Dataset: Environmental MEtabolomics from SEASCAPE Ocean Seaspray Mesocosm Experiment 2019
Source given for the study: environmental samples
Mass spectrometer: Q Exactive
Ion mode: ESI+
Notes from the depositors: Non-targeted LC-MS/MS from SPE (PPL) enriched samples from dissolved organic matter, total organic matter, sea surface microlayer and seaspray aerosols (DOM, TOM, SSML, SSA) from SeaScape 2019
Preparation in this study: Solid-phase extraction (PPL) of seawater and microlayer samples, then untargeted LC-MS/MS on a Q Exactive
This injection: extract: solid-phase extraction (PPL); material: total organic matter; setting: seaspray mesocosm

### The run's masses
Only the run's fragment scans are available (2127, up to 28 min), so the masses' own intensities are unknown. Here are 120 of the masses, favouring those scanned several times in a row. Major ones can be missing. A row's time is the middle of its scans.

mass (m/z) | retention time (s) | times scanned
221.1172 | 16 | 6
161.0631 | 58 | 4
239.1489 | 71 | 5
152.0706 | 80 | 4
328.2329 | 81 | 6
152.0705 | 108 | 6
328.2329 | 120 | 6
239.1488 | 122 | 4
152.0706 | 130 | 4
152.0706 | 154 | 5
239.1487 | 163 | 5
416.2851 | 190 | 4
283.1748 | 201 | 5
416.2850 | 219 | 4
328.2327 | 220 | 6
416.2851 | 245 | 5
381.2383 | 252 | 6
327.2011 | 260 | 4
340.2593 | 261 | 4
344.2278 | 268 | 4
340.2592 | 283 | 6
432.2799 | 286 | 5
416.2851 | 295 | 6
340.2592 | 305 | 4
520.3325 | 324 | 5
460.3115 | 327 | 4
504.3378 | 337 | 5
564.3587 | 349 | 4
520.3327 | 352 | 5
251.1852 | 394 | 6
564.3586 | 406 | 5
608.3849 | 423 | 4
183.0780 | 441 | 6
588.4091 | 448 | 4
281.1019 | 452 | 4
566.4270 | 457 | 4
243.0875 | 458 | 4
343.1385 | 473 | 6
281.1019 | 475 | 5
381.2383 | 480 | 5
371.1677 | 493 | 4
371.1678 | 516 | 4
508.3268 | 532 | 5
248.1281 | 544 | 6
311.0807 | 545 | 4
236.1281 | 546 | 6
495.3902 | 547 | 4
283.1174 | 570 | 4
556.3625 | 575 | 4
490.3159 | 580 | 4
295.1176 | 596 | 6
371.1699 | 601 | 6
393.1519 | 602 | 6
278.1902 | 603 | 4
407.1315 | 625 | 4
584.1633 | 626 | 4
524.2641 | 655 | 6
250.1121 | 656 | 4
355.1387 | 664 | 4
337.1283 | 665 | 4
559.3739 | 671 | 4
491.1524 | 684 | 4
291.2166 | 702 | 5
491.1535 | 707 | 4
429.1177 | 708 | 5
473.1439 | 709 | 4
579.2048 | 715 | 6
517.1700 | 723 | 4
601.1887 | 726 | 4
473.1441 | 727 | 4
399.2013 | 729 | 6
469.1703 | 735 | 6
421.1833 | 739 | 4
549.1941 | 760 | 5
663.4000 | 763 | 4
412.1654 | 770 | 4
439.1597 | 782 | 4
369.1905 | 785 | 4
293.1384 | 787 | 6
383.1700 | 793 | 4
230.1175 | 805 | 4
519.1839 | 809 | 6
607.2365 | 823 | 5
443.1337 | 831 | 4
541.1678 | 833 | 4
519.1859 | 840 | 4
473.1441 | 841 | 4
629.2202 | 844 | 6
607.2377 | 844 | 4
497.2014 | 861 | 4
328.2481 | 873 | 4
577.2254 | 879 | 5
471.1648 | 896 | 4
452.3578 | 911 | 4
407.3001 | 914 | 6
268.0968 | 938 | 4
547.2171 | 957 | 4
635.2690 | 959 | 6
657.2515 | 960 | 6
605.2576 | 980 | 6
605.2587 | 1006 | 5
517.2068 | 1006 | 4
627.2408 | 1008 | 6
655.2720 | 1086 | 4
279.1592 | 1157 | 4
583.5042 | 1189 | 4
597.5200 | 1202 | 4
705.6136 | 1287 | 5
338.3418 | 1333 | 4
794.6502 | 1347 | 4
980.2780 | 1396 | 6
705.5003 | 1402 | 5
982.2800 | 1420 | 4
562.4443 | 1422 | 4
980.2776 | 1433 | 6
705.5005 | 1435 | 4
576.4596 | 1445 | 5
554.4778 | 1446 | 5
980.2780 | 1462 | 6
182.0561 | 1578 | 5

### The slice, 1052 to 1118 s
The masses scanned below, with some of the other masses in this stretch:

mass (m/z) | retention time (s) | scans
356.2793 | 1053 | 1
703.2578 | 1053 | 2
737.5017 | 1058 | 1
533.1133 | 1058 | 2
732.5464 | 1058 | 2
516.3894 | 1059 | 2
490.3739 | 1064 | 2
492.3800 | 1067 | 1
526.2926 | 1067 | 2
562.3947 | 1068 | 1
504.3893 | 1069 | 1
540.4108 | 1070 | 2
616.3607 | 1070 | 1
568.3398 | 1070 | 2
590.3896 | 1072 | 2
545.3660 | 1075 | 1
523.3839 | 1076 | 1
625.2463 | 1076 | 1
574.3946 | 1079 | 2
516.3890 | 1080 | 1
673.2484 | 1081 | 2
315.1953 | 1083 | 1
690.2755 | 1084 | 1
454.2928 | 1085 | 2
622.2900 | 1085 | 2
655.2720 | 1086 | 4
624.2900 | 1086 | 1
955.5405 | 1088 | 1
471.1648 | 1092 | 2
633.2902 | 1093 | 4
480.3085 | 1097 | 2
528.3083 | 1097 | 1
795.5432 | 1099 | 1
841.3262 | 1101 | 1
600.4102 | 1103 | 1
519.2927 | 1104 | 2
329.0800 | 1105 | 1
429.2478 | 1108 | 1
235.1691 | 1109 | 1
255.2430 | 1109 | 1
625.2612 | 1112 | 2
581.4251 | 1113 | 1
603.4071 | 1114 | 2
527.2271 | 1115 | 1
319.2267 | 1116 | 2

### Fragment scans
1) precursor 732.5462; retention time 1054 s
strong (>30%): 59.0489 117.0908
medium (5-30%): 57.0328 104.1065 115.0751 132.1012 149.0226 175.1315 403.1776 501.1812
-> C36H74O13, seen as [M+NH4]+; assigned to PPG (12), CC(O)COC(C)COC(C)COC(C)COC(C)COC(C)COC(C)COC(C)COC(C)COC(C)COC(C)COC(C)CO. Likely class: Organooxygen compounds.
Assigned peaks:
149.0226 C8H5O3+
117.0908 C6H13O2+
115.0751 C6H11O2+
59.0489 C3H7O+
57.0328 C3H5O+
Ranked candidates for C36H74O13 [M+NH4]+:
PPG (12), CC(O)COC(C)COC(C)COC(C)COC(C)COC(C)COC(C)COC(C)COC(C)COC(C)COC(C)COC(C)CO (93%)
not listed (7%)

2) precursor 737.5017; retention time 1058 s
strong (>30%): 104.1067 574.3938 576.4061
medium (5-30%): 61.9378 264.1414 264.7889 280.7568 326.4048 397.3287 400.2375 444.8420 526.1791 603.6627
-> Elutes with scan 1, and the two masses fit one molecule, C36H74O13, as [M+NH4]+ there and [M+Na]+ here. The ion is then C36H74NaO13+.

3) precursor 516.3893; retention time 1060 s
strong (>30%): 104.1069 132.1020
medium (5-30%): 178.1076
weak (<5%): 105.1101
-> [M+H]+ of C28H53NO7; a weak lead is LDGCC 18:1, CCCCCCCCC=CCCCCCCCC(=O)OCC(O)COC(OCC[N+](C)(C)C)C(=O)[O-] or something close to it.
Assigned peaks:
178.1076 C7H16NO4+
132.1020 C6H14NO2+
104.1069 C5H14NO+

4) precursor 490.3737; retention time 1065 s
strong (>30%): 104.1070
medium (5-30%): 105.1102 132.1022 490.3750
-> [M+H]+ of C26H51NO7; probably LDGCC 16:0, CCCCCCCCCCCCCCCC(=O)OCC(O)COC(OCC[N+](C)(C)C)C(=O)[O-] or a near isomer.
Assigned peaks:
490.3750 C26H52NO7+ (precursor)
132.1022 C6H14NO2+
104.1070 C5H14NO+

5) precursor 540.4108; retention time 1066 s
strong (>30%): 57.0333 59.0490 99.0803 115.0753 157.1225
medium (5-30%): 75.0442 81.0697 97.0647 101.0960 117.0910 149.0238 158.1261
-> Ion C27H58NO9+, likely [M+NH4]+ of C27H54O9; structure open. Likely class: Organooxygen compounds.
Assigned peaks:
157.1225 C9H17O2+
149.0238 C8H5O3+
117.0910 C6H13O2+
115.0753 C6H11O2+
101.0960 C6H13O+
99.0803 C6H11O+
97.0647 C6H9O+
81.0697 C6H9+
75.0442 C3H7O2+
59.0490 C3H7O+
57.0333 C3H5O+
Ranked candidates for C27H54O9 [M+NH4]+:
C=CCOCC(C)OCC(C)OCC(C)OCC(C)OCC(C)OCC(C)OCC(C)OCC(C)O (in silico) (19%)
C=CCOC(C)COC(C)COC(C)COC(C)COC(C)COC(C)COC(C)COC(C)CO (in silico) (3%)
not listed (78%)

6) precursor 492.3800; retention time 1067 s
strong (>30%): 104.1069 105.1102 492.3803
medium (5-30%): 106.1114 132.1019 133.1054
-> [M+H]+ of C26H51NO7; a weak lead is LDGCC 16:0, CCCCCCCCCCCCCCCC(=O)OCC(O)COC(OCC[N+](C)(C)C)C(=O)[O-] or something close to it. The selected precursor is its M+2 isotope peak.

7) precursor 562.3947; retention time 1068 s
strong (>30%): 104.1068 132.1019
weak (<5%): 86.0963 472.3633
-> Formula candidates: C29H56NO9+, score 0.86. If C29H56NO9+: fragments: 472.3633 C26H50NO6+, 132.1019 C6H14NO2+, 104.1068 C5H14NO+, 86.0963 C5H12N+. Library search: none.

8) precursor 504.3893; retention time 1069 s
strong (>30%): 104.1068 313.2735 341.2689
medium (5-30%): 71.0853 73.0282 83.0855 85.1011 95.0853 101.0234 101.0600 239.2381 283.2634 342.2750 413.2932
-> Formula candidates: C27H54NO7+, score 0.81. If C27H54NO7+: fragments: 341.2689 C20H37O4+, 313.2735 C19H37O3+, 283.2634 C18H35O2+, 101.0600 C5H9O2+, 101.0234 C4H5O3+, 95.0853 C7H11+, 85.1011 C6H13+, 83.0855 C6H11+, 73.0282 C3H5O2+, 71.0853 C5H11+. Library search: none.

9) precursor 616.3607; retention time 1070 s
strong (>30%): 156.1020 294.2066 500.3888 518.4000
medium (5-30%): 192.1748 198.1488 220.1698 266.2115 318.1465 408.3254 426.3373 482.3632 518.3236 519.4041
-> Low-mass fragments fit 156.1020 C8H14NO2+. Formula: undetermined. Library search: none.

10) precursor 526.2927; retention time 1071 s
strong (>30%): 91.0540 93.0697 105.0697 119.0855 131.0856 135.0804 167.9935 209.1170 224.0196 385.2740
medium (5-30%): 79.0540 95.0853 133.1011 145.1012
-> Level 3: LPE 22:6 | C27H44NO7P | [M+H]+.
Assigned peaks:
385.2740 C25H37O3+ loss of C2H8NO4P
209.1170 C12H17O3+
145.1012 C11H13+
135.0804 C9H11O+
133.1011 C10H13+
131.0856 C10H11+
119.0855 C9H11+
105.0697 C8H9+
95.0853 C7H11+
93.0697 C7H9+
91.0540 C7H7+
79.0540 C6H7+

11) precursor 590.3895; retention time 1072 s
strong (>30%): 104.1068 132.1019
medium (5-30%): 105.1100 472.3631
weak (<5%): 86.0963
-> Low-mass fragments fit 132.1019 C6H14NO2+, 104.1068 C5H14NO+. Commonly read as 104.1068 (choline), though other structures fit. Formula candidates: C30H56NO10+, score 0.79. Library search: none.

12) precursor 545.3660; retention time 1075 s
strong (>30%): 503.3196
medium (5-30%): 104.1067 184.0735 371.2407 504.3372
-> Ion C27H54NaO9+, likely [M+Na]+ of C27H54O9; structure open. Likely class: Organooxygen compounds. This ion alone may not settle the call.
Assigned peaks:
503.3196 C24H48NaO9+ loss of C3H6
371.2407 C18H36NaO6+ loss of C9H18O3

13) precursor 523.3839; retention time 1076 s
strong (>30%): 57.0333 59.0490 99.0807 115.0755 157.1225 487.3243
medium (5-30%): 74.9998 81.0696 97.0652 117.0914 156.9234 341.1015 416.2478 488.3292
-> Elutes with scan 12, and the two masses fit one molecule, C27H54O9, as [M+Na]+ there and [M+H]+ here. So this ion is probably C27H55O9+.
Assigned peaks:
157.1225 C9H17O2+
117.0914 C6H13O2+
115.0755 C6H11O2+
99.0807 C6H11O+
97.0652 C6H9O+
81.0696 C6H9+
59.0490 C3H7O+
57.0333 C3H5O+
Ranked candidates:
C=CCOCC(C)OCC(C)OCC(C)OCC(C)OCC(C)OCC(C)OCC(C)OCC(C)O as [M+H]+ (in silico) (9%)
PPG (9), CC(O)COC(C)COC(C)COC(C)COC(C)COC(C)COC(C)COC(C)COC(C)CO as [M+H-H2O]+ (6%)
C=CCOC(C)COC(C)COC(C)COC(C)COC(C)COC(C)COC(C)COC(C)CO as [M+H]+ (in silico) (4%)
not listed (81%)

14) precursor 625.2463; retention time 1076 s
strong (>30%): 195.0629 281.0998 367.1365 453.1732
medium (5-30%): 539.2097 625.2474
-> Tentatively CC1CC(=O)OC(C)CC(=O)OC(C)CC(=O)OC(C)CC(=O)OC(C)CC(=O)OC(C)CC(=O)OC(C)CC(=O)O1 (C28H42O14, [M+Na]+). Likely class: Carboxylic acids and derivatives.
Assigned peaks:
625.2474 C28H42NaO14+ (precursor)
539.2097 C24H36NaO12+ loss of C4H6O2
453.1732 C20H30NaO10+ loss of C8H12O4
367.1365 C16H24NaO8+
281.0998 C12H18NaO6+
195.0629 C8H12NaO4+
Ranked candidates for C28H42O14 [M+Na]+:
CC1CC(=O)OC(C)CC(=O)OC(C)CC(=O)OC(C)CC(=O)OC(C)CC(=O)OC(C)CC(=O)OC(C)CC(=O)O1 (59%)
CCC1OC(=O)C(CC)OC(=O)C(CC)OC(=O)C(CC)OC(=O)C(CC)OC(=O)C(CC)OC(=O)C(CC)OC1=O (6%)
not listed (35%)

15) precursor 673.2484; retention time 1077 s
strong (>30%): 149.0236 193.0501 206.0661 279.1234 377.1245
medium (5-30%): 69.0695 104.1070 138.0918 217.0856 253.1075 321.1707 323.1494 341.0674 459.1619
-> Ion formula probably C32H42NaO14+. This scan alone may not settle the call.
Assigned peaks:
459.1619 C22H28NaO9+
323.1494 C17H23O6+
279.1234 C15H19O5+
253.1075 C13H17O5+
217.0856 C13H13O3+
193.0501 C10H9O4+
149.0236 C8H5O3+
69.0695 C5H9+

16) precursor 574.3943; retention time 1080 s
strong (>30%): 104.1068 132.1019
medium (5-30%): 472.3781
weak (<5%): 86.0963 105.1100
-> Ion C30H56NO9+, likely [M+H]+ of C30H55NO9; structure open. This scan alone may not settle the call.
Assigned peaks:
132.1019 C6H14NO2+
104.1068 C5H14NO+
86.0963 C5H12N+

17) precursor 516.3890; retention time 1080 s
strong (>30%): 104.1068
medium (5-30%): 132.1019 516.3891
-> [M+H]+ of C28H53NO7; a weak lead is LDGCC 18:1, CCCCCCCCC=CCCCCCCCC(=O)OCC(O)COC(OCC[N+](C)(C)C)C(=O)[O-] or something close to it.
Assigned peaks:
516.3891 C28H54NO7+ (precursor)
132.1019 C6H14NO2+
104.1068 C5H14NO+

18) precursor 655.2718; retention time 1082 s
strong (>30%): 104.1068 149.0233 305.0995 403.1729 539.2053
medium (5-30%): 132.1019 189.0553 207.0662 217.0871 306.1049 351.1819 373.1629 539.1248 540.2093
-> Ion C33H44NaO12+, likely [M+Na]+ of C33H44O12; structure open.
Assigned peaks:
403.1729 C20H28NaO7+
373.1629 C19H26NaO6+
305.0995 C14H18NaO6+
189.0553 C11H9O3+
149.0233 C8H5O3+

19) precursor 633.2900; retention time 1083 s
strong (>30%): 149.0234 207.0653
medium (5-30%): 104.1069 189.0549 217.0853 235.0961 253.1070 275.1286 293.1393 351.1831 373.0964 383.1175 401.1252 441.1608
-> Ion formula probably C33H45O12+.
Assigned peaks:
383.1175 C14H23O12+
275.1286 C16H19O4+
253.1070 C13H17O5+
235.0961 C13H15O4+
217.0853 C13H13O3+
207.0653 C11H11O4+
189.0549 C11H9O3+
149.0234 C8H5O3+

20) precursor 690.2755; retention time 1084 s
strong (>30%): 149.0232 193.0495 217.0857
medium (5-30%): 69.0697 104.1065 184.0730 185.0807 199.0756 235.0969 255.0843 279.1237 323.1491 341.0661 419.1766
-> Ion C34H44NO14+, likely [M+NH4]+ of C34H40O14; structure open.
Assigned peaks:
419.1766 C15H31O13+
341.0661 C18H13O7+
323.1491 C17H23O6+
235.0969 C13H15O4+
217.0857 C13H13O3+
199.0756 C13H11O2+
193.0495 C10H9O4+
185.0807 C9H13O4+
149.0232 C8H5O3+
69.0697 C5H9+

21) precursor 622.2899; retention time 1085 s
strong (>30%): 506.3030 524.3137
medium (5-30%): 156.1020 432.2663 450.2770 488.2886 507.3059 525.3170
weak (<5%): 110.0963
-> Precursor loses H3PO4 to 524.3137. Low-mass fragments fit 156.1020 C8H14NO2+. Formula: undetermined. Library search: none.

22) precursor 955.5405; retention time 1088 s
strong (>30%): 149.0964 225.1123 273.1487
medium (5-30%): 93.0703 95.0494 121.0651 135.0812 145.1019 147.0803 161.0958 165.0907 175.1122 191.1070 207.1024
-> Low-mass fragments fit 149.0964 C10H13O+, 121.0651 C8H9O+, 95.0494 C6H7O+, 93.0703 C7H9+. Formula: undetermined. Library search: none.

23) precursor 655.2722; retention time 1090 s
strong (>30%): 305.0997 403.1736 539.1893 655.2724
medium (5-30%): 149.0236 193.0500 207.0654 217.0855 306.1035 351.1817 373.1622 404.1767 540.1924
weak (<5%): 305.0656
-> Ion C33H44NaO12+, likely [M+Na]+ of C33H44O12; structure open.
Assigned peaks:
655.2724 C33H44NaO12+ (precursor)
539.1893 C27H32NaO10+ loss of C6H12O2
403.1736 C20H28NaO7+
373.1622 C19H26NaO6+
305.0997 C14H18NaO6+
305.0656 C15H13O7+
217.0855 C13H13O3+
207.0654 C11H11O4+
193.0500 C10H9O4+
149.0236 C8H5O3+

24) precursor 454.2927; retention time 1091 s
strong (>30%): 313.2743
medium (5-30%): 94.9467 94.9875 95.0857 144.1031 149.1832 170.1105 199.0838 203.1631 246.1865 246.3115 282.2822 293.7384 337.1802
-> Level 3: LPE 16:0 | C21H44NO7P | [M+H]+.
Assigned peaks:
313.2743 C19H37O3+ loss of C2H8NO4P
203.1631 C11H23O3+
95.0857 C7H11+

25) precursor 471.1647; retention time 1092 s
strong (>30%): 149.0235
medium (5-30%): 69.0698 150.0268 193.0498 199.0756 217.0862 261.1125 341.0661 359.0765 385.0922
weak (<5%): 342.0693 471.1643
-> Ion formula probably C25H27O9+. Possibly formed in the source.
Assigned peaks:
471.1643 C25H27O9+ (precursor)
385.0922 C20H17O8+ loss of C5H10O
359.0765 C18H15O8+ loss of C7H12O
341.0661 C18H13O7+ loss of C7H14O2
261.1125 C15H17O4+
217.0862 C13H13O3+
199.0756 C13H11O2+
193.0498 C10H9O4+
149.0235 C8H5O3+
69.0698 C5H9+

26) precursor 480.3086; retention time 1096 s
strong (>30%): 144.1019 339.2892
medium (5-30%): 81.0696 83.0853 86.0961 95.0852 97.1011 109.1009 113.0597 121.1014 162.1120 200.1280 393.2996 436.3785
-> Lipid: LPE 18:1 (C23H46NO7P, [M+H]+).
Assigned peaks:
339.2892 C21H39O3+ loss of C2H8NO4P
200.1280 C10H18NO3+
162.1120 C7H16NO3+
144.1019 C7H14NO2+
121.1014 C9H13+
113.0597 C6H9O2+
109.1009 C8H13+
97.1011 C7H13+
95.0852 C7H11+
83.0853 C6H11+
81.0696 C6H9+

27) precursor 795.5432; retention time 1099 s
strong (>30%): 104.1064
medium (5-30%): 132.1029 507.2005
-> Ion formula probably C39H80NaO14+. This ion alone may not settle the call.

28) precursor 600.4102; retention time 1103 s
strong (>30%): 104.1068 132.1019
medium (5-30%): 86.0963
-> Low-mass fragments fit 132.1019 C6H14NO2+, 104.1068 C5H14NO+, 86.0963 C5H12N+. Commonly read as 104.1068 (choline), though other structures fit. Formula candidates: C32H58NO9+, score 0.81. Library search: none.

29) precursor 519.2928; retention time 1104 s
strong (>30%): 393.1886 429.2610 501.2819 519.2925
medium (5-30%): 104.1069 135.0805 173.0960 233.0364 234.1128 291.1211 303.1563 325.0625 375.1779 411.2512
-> Ion C27H44NaO8+, likely [M+Na]+ of C27H44O8; structure open.
Assigned peaks:
519.2925 C27H44NaO8+ (precursor)
501.2819 C27H42NaO7+ loss of H2O
429.2610 C24H38NaO5+ loss of C3H6O3
411.2512 C24H36NaO4+ loss of C3H8O4
393.1886 C19H30NaO7+ loss of C8H14O
375.1779 C19H28NaO6+ loss of C8H16O2
303.1563 C16H24NaO4+
291.1211 C14H20NaO5+
173.0960 C12H13O+
135.0805 C9H11O+

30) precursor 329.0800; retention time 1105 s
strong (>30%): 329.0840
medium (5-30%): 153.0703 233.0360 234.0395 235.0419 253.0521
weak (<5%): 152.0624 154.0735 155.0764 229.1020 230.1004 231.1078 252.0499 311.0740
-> Formula candidates: C13H17N2O6S+, score 0.63. The first would be C13H16N2O6S as [M+H]+. If C13H17N2O6S+: fragment formulas: 253.0521 C12H13O4S+, 252.0499 C11H10NO6+, 235.0419 C12H11O3S+, 234.0395 C11H8NO5+, 153.0703 C12H9+. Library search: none.

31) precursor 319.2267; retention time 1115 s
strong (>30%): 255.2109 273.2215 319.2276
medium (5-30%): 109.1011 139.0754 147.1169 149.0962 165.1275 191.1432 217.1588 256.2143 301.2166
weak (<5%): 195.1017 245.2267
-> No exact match. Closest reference: 7-hydroxy-1,4a-dimethyl-9-oxo-7-propan-2-yl-2,3,4,4b,5,6,10,10a-octahydrophenanthrene-1-carboxylic acid, CC(C)C1(O)C=C2C(=O)CC3C(C)(C(=O)O)CCCC3(C)C2CC1 ([M+H-H2O]+ 317.2111), shifted by +2.0157 (+H2). That gives C20H31O3+. Most simply two more hydrogens (a reduced form), position undetermined. Treat the relationship as a lead only.
Assigned peaks:
319.2276 C20H31O3+ (precursor)
301.2166 C20H29O2+ loss of H2O
273.2215 C19H29O+ loss of CH2O2
255.2109 C19H27+ loss of CH2O2 + H2O
245.2267 C18H29+ loss of C2H2O3
217.1588 C15H21O+ loss of C5H10O2
191.1432 C13H19O+ loss of C7H12O2
165.1275 C11H17O+ loss of C9H14O2
149.0962 C10H13O+ loss of C10H18O2
147.1169 C11H15+ loss of C9H16O3
139.0754 C8H11O2+ loss of C12H20O
109.1011 C8H13+

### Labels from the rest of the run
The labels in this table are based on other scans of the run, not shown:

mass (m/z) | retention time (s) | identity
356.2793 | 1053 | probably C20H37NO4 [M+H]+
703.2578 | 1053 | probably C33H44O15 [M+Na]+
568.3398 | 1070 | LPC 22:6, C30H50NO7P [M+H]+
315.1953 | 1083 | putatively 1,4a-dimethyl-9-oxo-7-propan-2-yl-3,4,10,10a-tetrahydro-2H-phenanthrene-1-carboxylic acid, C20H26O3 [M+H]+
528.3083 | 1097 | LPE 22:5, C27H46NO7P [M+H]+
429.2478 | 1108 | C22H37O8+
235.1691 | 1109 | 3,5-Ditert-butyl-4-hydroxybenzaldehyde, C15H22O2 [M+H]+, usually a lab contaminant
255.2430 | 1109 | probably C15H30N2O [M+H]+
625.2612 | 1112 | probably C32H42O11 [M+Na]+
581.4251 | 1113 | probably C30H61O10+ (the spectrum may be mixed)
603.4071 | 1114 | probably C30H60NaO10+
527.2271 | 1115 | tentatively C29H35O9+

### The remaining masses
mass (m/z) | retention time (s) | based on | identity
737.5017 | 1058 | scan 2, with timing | probably [M+Na]+ of the molecule that gives 732.5464 (PPG (12)), usually a lab contaminant
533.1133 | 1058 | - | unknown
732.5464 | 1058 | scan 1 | PPG (12), C36H74O13 [M+NH4]+, usually a lab contaminant
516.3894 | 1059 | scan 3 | tentatively LDGCC 18:1 or an isomer, C28H53NO7 [M+H]+
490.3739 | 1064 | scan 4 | likely LDGCC 16:0 or an isomer, C26H51NO7 [M+H]+
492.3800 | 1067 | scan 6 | perhaps an isotope peak of C26H52NO7+
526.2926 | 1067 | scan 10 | LPE 22:6, C27H44NO7P [M+H]+
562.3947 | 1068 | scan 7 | unknown
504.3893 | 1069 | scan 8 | unknown
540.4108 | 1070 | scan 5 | probably C27H54O9 [M+NH4]+
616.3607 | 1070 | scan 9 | unknown
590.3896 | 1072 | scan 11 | unknown
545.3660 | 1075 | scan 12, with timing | probably [M+Na]+ of the molecule that gives 523.3839 (C27H54O9)
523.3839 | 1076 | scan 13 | probably C27H54O9 [M+H]+
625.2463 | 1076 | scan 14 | tentatively CC1CC(=O)OC(C)CC(=O)OC(C)CC(=O)OC(C)CC(=O)OC(C)CC(=O)OC(C)CC(=O)OC(C)CC(=O)O1, C28H42O14 [M+Na]+, usually a lab contaminant
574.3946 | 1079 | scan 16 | probably C30H55NO9 [M+H]+
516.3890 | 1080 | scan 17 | tentatively LDGCC 18:1 or an isomer, C28H53NO7 [M+H]+
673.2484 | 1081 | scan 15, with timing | tentatively C32H42NaO14+, though it may just be [M+H]+ of the molecule that gives 690.2755 (C34H40O14)
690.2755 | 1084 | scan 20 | probably C34H40O14 [M+NH4]+
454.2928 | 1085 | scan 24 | LPE 16:0, C21H44NO7P [M+H]+
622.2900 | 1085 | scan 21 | unknown
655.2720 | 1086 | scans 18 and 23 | probably C33H44O12 [M+Na]+
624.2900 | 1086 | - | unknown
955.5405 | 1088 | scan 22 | unknown
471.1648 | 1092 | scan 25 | tentatively C25H27O9+
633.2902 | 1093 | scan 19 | tentatively C33H45O12+
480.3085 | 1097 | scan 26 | LPE 18:1, C23H46NO7P [M+H]+
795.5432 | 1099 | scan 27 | tentatively C39H80NaO14+
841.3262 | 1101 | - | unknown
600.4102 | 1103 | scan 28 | unknown
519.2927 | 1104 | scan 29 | probably C27H44O8 [M+Na]+
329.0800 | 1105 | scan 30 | unknown
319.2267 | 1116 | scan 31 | C20H31O3+

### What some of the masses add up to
- At 1058 s, 2 masses probably come from one molecule, PPG (12) (C36H74O13), usually a lab contaminant: 732.5464 [M+NH4]+ and 737.5017 [M+Na]+.
- At 1076 s, 2 masses probably come from one molecule, C27H54O9: 523.3839 [M+H]+ and 545.3660 [M+Na]+.